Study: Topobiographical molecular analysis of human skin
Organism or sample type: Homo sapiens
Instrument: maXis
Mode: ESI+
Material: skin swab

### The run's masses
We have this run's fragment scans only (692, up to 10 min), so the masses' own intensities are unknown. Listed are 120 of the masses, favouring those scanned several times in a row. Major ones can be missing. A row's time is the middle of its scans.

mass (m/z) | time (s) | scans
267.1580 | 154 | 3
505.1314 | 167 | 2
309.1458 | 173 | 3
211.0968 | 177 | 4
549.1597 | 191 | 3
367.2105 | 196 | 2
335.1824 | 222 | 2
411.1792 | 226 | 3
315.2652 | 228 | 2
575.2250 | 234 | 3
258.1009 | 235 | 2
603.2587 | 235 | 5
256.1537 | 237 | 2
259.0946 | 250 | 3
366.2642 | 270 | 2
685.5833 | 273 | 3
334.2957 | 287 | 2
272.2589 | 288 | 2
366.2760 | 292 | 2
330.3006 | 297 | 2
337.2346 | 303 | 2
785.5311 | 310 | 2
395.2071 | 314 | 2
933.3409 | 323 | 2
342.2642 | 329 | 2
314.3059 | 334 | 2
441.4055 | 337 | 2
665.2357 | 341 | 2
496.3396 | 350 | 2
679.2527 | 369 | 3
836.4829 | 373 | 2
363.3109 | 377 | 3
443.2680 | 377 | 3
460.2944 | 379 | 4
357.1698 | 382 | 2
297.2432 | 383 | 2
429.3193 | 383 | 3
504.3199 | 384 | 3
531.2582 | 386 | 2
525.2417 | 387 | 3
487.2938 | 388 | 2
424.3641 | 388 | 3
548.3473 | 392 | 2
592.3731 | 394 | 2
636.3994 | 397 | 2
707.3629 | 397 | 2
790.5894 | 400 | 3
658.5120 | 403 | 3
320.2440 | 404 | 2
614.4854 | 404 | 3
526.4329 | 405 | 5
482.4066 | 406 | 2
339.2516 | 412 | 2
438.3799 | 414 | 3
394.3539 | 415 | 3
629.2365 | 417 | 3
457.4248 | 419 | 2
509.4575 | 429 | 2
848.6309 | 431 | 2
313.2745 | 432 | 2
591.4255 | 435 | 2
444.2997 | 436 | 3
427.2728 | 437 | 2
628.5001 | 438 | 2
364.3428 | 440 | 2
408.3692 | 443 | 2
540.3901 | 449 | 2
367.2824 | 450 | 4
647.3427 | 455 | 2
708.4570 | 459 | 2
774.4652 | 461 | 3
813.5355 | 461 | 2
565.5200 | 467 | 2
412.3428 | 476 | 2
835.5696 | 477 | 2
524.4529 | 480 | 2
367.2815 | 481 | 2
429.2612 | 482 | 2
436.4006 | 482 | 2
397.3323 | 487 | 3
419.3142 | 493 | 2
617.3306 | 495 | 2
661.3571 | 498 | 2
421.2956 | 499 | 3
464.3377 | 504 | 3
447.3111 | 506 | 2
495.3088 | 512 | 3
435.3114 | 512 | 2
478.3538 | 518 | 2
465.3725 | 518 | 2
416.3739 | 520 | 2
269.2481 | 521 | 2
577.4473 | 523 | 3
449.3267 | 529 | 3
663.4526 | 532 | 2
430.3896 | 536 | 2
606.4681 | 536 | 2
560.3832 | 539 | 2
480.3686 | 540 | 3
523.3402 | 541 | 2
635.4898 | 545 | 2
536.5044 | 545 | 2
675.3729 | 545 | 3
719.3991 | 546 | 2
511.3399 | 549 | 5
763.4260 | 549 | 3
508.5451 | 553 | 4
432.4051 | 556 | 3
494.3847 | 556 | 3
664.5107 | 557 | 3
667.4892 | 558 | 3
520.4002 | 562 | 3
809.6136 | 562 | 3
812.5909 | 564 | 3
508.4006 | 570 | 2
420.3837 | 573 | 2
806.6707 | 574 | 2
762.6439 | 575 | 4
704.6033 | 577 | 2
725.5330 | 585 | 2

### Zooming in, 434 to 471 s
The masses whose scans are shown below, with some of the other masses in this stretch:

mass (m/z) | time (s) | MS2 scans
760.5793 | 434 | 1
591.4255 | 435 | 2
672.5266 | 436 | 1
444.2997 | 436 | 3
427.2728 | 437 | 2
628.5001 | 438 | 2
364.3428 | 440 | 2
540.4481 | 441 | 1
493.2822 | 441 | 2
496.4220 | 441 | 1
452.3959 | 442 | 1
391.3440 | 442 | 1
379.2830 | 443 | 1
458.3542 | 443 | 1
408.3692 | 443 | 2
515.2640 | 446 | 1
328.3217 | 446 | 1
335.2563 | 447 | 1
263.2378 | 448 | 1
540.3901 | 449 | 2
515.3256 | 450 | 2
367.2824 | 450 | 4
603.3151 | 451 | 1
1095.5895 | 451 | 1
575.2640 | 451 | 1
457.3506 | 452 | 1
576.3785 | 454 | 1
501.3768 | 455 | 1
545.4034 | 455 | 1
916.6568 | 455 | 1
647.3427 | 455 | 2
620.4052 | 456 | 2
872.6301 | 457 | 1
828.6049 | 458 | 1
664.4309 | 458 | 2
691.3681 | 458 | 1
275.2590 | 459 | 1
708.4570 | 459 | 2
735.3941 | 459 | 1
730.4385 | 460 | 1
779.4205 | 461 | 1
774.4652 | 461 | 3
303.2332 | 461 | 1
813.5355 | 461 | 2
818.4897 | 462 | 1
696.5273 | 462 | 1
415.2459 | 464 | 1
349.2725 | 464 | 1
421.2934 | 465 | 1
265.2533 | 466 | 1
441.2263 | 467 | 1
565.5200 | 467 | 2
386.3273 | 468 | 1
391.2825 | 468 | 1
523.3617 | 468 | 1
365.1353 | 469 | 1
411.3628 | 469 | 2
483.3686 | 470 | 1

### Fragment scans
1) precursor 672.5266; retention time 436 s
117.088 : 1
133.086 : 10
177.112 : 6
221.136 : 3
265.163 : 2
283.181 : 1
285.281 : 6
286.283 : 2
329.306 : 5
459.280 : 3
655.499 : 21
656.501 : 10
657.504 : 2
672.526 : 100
The ion is C34H74NO11+. Estimated probability 0.97. Likely class: Organooxygen compounds.
Peak assignments: 133.086: C6H13O3+; 177.112: C8H17O4+; 221.136: C10H21O5+; 265.163: C12H25O6+; 285.281: C18H37O2+; 459.280: C20H43O11+; 655.499: C34H71O11+ loss of NH3; 672.526: C34H74NO11+ precursor

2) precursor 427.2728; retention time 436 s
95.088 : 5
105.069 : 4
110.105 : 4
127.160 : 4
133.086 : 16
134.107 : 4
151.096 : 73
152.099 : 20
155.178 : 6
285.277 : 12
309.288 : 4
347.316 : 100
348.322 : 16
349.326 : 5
Likely 2-[2-(2-tetradecoxyethoxy)ethoxy]ethyl hydrogen sulfate, CCCCCCCCCCCCCCOCCOCCOCCOS(=O)(=O)O or a close isomer (C20H42O7S, [M+H]+). Estimated probability 0.71.
Peak assignments: 133.086: C6H13O3+; 151.096: C6H15O4+; 155.178: C11H23+; 285.277: C18H37O2+ loss of C2H6O5S; 347.316: C20H43O4+ loss of SO3

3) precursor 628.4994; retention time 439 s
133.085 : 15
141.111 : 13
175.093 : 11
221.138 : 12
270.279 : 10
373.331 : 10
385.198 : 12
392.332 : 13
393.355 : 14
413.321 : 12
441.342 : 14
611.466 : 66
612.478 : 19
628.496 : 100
Tentative composition C32H70NO10+. A better scan would help confirm this.

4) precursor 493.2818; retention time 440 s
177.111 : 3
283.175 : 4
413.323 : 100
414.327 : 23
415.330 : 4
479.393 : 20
Likely CCCCCCCCCCCCCCOCCOCCOCCOCCOS(=O)(=O)O or a close isomer (C22H46O8S, [M+Na]+). Estimated probability 0.72. Likely class: Organic sulfuric acids and derivatives.
Peak assignments: 283.175: C12H27O7+; 413.323: C22H46NaO5+ loss of SO3

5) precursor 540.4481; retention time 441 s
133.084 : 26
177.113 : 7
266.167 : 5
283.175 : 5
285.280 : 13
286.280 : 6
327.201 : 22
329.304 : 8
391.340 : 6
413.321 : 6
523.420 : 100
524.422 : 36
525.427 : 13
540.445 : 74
[M+NH4]+ of C28H58O8; a weak lead is CCCCCCCCCCCCCCOCCOCCOCCOCCOCCOCCOCCO or something close to it. Estimated probability 0.62.
Peak assignments: 283.175: C12H27O7+; 285.280: C18H37O2+; 327.201: C14H31O8+; 391.340: C22H47O5+ loss of C6H15NO3; 523.420: C28H59O8+ loss of NH3; 540.445: C28H62NO8+ precursor

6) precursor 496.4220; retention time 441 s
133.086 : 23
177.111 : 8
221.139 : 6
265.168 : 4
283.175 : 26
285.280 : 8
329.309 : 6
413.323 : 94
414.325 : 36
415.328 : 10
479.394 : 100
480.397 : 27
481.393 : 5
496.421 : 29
Tentative composition C26H58NO7+. Another ion of the same compound would help confirm this.

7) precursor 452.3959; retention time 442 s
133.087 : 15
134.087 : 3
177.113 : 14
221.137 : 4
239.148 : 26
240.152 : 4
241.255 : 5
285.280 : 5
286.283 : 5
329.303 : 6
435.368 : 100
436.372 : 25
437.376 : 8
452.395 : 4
[M+NH4]+ of C24H50O6; a weak lead is CCCCCCCCCCCCCCOCCOCCOCCOCCOCCO or something close to it. Estimated probability 0.57. Likely class: Organooxygen compounds.
Peak assignments: 239.148: C10H23O6+; 435.368: C24H51O6+ loss of NH3; 452.395: C24H54NO6+ precursor

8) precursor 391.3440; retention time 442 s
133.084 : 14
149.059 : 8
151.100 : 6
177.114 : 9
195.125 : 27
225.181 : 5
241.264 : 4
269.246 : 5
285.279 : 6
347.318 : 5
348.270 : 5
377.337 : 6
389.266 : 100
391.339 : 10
The ion is C22H47O5+. A better scan would help confirm this. Some main peaks are unassigned, so the spectrum may be mixed.

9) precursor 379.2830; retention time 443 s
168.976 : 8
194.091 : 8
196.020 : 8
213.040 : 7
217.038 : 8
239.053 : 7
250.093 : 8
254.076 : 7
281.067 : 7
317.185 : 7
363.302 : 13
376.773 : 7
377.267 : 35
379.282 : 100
The ion is C21H40NaO4+. Another ion of the same compound would help confirm this.

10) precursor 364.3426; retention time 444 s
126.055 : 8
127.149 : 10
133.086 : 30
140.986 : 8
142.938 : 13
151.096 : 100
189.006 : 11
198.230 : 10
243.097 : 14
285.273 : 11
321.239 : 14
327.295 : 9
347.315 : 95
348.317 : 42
[M+NH4]+ of C20H42O4; a weak lead is 2-[2-(2-tetradecoxyethoxy)ethoxy]ethanol, CCCCCCCCCCCCCCOCCOCCOCCO or something close to it. Estimated probability 0.65. Likely class: Organooxygen compounds. A better scan would help confirm this.
Peak assignments: 127.149: C9H19+; 151.096: C6H15O4+; 347.315: C20H43O4+ loss of NH3

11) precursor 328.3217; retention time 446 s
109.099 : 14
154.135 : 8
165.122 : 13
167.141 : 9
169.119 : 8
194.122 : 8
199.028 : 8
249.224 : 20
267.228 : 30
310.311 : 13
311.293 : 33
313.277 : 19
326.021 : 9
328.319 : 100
The ion is C20H42NO2+.

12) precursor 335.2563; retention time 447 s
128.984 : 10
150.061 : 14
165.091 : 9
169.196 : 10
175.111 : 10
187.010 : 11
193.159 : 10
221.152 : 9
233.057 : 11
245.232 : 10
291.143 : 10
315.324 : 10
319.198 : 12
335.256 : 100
Tentative composition C19H36NaO3+. Another ion of the same compound would help confirm this.

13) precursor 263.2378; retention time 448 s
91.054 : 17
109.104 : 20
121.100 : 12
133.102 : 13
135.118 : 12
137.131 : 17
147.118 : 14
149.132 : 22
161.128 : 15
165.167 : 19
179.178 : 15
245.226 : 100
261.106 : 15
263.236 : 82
The ion is C18H31O+. Estimated probability 0.99.
Peak assignments: 91.054: C7H7+ loss of C11H24O; 121.100: C9H13+ loss of C9H18O; 133.102: C10H13+ loss of C8H18O; 137.131: C10H17+ loss of C8H14O; 147.118: C11H15+ loss of C7H16O; 149.132: C11H17+ loss of C7H14O; 179.178: C13H23+ loss of C5H8O; 245.226: C18H29+ loss of H2O; 263.236: C18H31O+ precursor

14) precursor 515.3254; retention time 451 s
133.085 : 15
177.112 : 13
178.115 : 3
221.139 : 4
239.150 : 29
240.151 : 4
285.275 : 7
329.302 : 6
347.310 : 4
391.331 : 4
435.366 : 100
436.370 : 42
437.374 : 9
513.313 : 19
[M+H]+ of C24H50O9S; a weak lead is CCCCCCCCCCCCCCOCCOCCOCCOCCOCCOS(=O)(=O)O or something close to it. Estimated probability 0.58. Likely class: Organic sulfuric acids and derivatives.
Peak assignments: 133.085: C6H13O3+; 177.112: C8H17O4+; 239.150: C10H23O6+; 285.275: C18H37O2+; 329.302: C20H41O3+ loss of C4H10O6S; 435.366: C24H51O6+ loss of SO3

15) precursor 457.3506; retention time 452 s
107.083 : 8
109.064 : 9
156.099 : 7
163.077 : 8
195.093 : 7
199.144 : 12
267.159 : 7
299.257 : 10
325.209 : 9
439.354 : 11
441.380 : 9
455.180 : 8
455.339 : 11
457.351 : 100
Tentative composition C24H50NaO6+. Another ion of the same compound would help confirm this.

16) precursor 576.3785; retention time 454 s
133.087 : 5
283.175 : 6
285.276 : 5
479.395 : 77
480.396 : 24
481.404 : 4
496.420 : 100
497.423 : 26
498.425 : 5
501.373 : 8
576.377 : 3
Tentative composition C26H58NO10S+.

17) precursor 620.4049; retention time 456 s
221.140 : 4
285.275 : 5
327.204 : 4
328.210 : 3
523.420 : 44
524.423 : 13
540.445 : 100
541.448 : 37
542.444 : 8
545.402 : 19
Tentative composition C28H62NO11S+. Another ion of the same compound would help confirm this.

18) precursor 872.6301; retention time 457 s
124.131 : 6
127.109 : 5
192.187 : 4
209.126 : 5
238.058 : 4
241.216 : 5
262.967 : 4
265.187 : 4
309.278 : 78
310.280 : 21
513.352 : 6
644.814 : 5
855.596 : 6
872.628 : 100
C44H90NO15+; most likely C44H86O15 as [M+NH4]+. No structure assigned. A better scan would help confirm this. Estimated probability 0.75.
Structure candidates for C44H86O15 [M+NH4]+, most likely first: CCCCCCCCC=CCCCCCCCC(=O)OCCOCCOCCOCCOCCOCCOCCOCCOCCOCCOCCOCCOCCO (in silico), p=0.14; not listed, p=0.86
Peak assignments: 241.216: C15H29O2+; 309.278: C20H37O2+; 855.596: C44H87O15+ loss of NH3; 872.628: C44H90NO15+ precursor

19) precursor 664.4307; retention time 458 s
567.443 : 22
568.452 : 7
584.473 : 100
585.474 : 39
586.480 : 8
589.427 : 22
Tentative composition C30H66NO12S+.

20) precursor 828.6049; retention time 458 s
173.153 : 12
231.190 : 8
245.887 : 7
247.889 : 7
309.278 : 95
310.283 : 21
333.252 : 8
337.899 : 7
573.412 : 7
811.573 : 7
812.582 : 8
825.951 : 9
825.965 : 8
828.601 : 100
[M+NH4]+ of C42H82O14; a weak lead is CCCCCCCCC=CCCCCCCCC(=O)OCCOCCOCCOCCOCCOCCOCCOCCOCCOCCOCCOCCO or something close to it. A better scan would help confirm this. Estimated probability 0.52.
Peak assignments: 173.153: C10H21O2+; 309.278: C20H37O2+; 333.252: C25H33+; 811.573: C42H83O14+ loss of NH3; 828.601: C42H86NO14+ precursor

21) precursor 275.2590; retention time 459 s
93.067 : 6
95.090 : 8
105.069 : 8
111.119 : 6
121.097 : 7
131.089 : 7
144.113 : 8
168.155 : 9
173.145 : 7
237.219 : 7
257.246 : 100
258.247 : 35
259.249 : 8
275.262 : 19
C16H35O3+; most likely C16H34O3 as [M+H]+. No structure assigned. A better scan would help confirm this. Estimated probability 0.78.
Peak assignments: 257.246: C16H33O2+ loss of H2O

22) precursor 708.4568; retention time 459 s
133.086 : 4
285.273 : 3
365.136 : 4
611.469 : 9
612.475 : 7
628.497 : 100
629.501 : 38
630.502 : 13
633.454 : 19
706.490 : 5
Tentative composition C32H70NO13S+. Another ion of the same compound would help confirm this.

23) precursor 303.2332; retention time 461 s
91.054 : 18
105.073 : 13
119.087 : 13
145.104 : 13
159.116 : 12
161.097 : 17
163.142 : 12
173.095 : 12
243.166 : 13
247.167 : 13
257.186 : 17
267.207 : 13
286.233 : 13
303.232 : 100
Tentative composition C20H31O2+.

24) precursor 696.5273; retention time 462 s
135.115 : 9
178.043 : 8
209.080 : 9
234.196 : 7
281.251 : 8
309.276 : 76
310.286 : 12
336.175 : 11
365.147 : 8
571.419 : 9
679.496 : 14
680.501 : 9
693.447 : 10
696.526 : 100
[M+NH4]+ of C36H70O11; a weak lead is CCCCCCCCC=CCCCCCCCC(=O)OCCOCCOCCOCCOCCOCCOCCOCCOCCO or something close to it. A better scan would help confirm this. Estimated probability 0.50.
Peak assignments: 135.115: C10H15+; 209.080: C11H13O4+; 309.276: C20H37O2+; 679.496: C36H71O11+ loss of NH3; 696.526: C36H74NO11+ precursor

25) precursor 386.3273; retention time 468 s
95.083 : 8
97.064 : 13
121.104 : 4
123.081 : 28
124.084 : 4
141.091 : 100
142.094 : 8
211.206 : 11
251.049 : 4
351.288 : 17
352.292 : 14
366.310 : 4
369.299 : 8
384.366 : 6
C22H44NO4+; most likely C22H40O4 as [M+NH4]+. No structure assigned. Estimated probability 0.93.
Peak assignments: 95.083: C7H11+; 97.064: C6H9O+; 123.081: C8H11O+; 141.091: C8H13O2+; 211.206: C14H27O+ loss of C8H17NO3; 351.288: C22H39O3+ loss of H2O + NH3; 369.299: C22H41O4+ loss of NH3

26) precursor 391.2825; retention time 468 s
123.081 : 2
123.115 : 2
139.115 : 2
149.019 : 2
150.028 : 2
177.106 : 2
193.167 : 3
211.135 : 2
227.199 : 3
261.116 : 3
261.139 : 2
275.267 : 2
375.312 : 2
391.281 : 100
Elutes with scan 25, and together they fit one molecule, C22H40O4, as [M+NH4]+ there and [M+Na]+ here. The ion is then C22H40NaO4+.

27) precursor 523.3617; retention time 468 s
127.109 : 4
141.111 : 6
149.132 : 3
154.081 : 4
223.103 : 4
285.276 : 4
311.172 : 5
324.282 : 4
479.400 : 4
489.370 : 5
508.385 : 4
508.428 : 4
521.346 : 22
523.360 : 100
Tentative composition C28H52NaO7+. Another ion of the same compound would help confirm this.

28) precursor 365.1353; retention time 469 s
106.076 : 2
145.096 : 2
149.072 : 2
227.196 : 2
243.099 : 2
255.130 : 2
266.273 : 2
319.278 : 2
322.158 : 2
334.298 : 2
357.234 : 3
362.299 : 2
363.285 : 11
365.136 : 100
Tentative composition C20H22NaO5+. Another ion of the same compound would help confirm this.

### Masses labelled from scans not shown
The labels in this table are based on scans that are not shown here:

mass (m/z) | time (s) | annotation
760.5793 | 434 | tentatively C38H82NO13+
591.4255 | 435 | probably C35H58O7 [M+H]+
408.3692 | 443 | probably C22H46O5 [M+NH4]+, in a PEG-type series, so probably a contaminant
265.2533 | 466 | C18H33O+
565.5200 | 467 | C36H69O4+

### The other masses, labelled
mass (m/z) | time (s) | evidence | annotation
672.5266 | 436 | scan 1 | C34H74NO11+
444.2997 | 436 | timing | probably [M+NH4]+ of the molecule that gives 427.2728 (C20H42O7S), usually a lab contaminant
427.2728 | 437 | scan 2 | likely 2-[2-(2-tetradecoxyethoxy)ethoxy]ethyl hydrogen sulfate or an isomer, C20H42O7S [M+H]+, usually a lab contaminant
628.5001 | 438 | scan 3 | tentatively C32H70NO10+
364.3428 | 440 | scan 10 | tentatively 2-[2-(2-tetradecoxyethoxy)ethoxy]ethanol or an isomer, C20H42O4 [M+NH4]+, usually a lab contaminant
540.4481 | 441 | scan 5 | tentatively CCCCCCCCCCCCCCOCCOCCOCCOCCOCCOCCOCCO or an isomer, C28H58O8 [M+NH4]+, usually a lab contaminant
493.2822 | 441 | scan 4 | likely CCCCCCCCCCCCCCOCCOCCOCCOCCOS(=O)(=O)O or an isomer, C22H46O8S [M+Na]+, usually a lab contaminant
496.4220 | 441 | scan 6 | tentatively C26H58NO7+, in a PEG-type series, so probably a contaminant
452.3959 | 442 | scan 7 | tentatively CCCCCCCCCCCCCCOCCOCCOCCOCCOCCO or an isomer, C24H50O6 [M+NH4]+, usually a lab contaminant
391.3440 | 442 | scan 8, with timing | probably [M+H]+ of the molecule that gives 408.3692 (C22H46O5), in a PEG-type series, so probably a contaminant
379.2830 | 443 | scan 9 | probably C21H40NaO4+
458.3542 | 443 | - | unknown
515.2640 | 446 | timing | probably [M+2Na-H]+ of the molecule that gives 493.2822 (likely CCCCCCCCCCCCCCOCCOCCOCCOCCOS(=O)(=O)O or an isomer), usually a lab contaminant
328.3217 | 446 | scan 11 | probably C20H42NO2+
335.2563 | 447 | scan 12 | tentatively C19H36NaO3+
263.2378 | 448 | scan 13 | C18H31O+
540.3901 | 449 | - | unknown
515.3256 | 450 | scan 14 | tentatively CCCCCCCCCCCCCCOCCOCCOCCOCCOCCOS(=O)(=O)O or an isomer, C24H50O9S [M+H]+, usually a lab contaminant
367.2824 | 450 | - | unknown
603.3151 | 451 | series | likely an ethoxylated polymer, one of a series 44.026 Da apart in neutral mass
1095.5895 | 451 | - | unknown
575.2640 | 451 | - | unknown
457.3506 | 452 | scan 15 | tentatively C24H50NaO6+
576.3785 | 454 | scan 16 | tentatively C26H58NO10S+
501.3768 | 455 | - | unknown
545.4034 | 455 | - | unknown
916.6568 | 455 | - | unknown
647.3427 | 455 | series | likely an ethoxylated polymer, one of a series 44.026 Da apart in neutral mass
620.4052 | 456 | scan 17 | tentatively C28H62NO11S+
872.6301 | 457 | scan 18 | probably C44H86O15 [M+NH4]+
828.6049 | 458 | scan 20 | tentatively CCCCCCCCC=CCCCCCCCC(=O)OCCOCCOCCOCCOCCOCCOCCOCCOCCOCCOCCOCCO or an isomer, C42H82O14 [M+NH4]+, usually a lab contaminant
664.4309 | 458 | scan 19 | tentatively C30H66NO12S+
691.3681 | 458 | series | likely an ethoxylated polymer, one of a series 44.026 Da apart in neutral mass
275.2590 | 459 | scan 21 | probably C16H34O3 [M+H]+
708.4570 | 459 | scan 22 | tentatively C32H70NO13S+
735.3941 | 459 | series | likely an ethoxylated polymer, one of a series 44.026 Da apart in neutral mass
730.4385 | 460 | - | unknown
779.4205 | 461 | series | likely an ethoxylated polymer, one of a series 44.026 Da apart in neutral mass
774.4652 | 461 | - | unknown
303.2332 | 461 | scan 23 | tentatively C20H31O2+
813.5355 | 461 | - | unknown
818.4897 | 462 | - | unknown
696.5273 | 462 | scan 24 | tentatively CCCCCCCCC=CCCCCCCCC(=O)OCCOCCOCCOCCOCCOCCOCCOCCOCCO or an isomer, C36H70O11 [M+NH4]+, usually a lab contaminant
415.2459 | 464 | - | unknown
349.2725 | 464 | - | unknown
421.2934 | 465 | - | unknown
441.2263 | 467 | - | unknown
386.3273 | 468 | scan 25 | probably C22H40O4 [M+NH4]+
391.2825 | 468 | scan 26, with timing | probably [M+Na]+ of the molecule that gives 386.3273 (C22H40O4)
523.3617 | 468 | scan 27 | tentatively C28H52NaO7+
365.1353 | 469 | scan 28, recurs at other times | tentatively C20H22NaO5+ (perhaps background, or a peak's tail)
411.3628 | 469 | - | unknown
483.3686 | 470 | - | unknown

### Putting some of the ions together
- At 437 s, 2 masses probably come from one molecule, likely 2-[2-(2-tetradecoxyethoxy)ethoxy]ethyl hydrogen sulfate or an isomer (C20H42O7S), usually a lab contaminant: 427.2728 [M+H]+ and 444.2997 [M+NH4]+.
- At 441 s, 2 masses probably come from one molecule, likely CCCCCCCCCCCCCCOCCOCCOCCOCCOS(=O)(=O)O or an isomer (C22H46O8S), usually a lab contaminant: 493.2822 [M+Na]+ and 515.2640 [M+2Na-H]+.
- At 443 s, 2 masses probably come from one molecule, C22H46O5, in a PEG-type series, so probably a contaminant: 408.3692 [M+NH4]+ and 391.3440 [M+H]+.
- At 468 s, 2 masses probably come from one molecule, C22H40O4: 386.3273 [M+NH4]+ and 391.2825 [M+Na]+.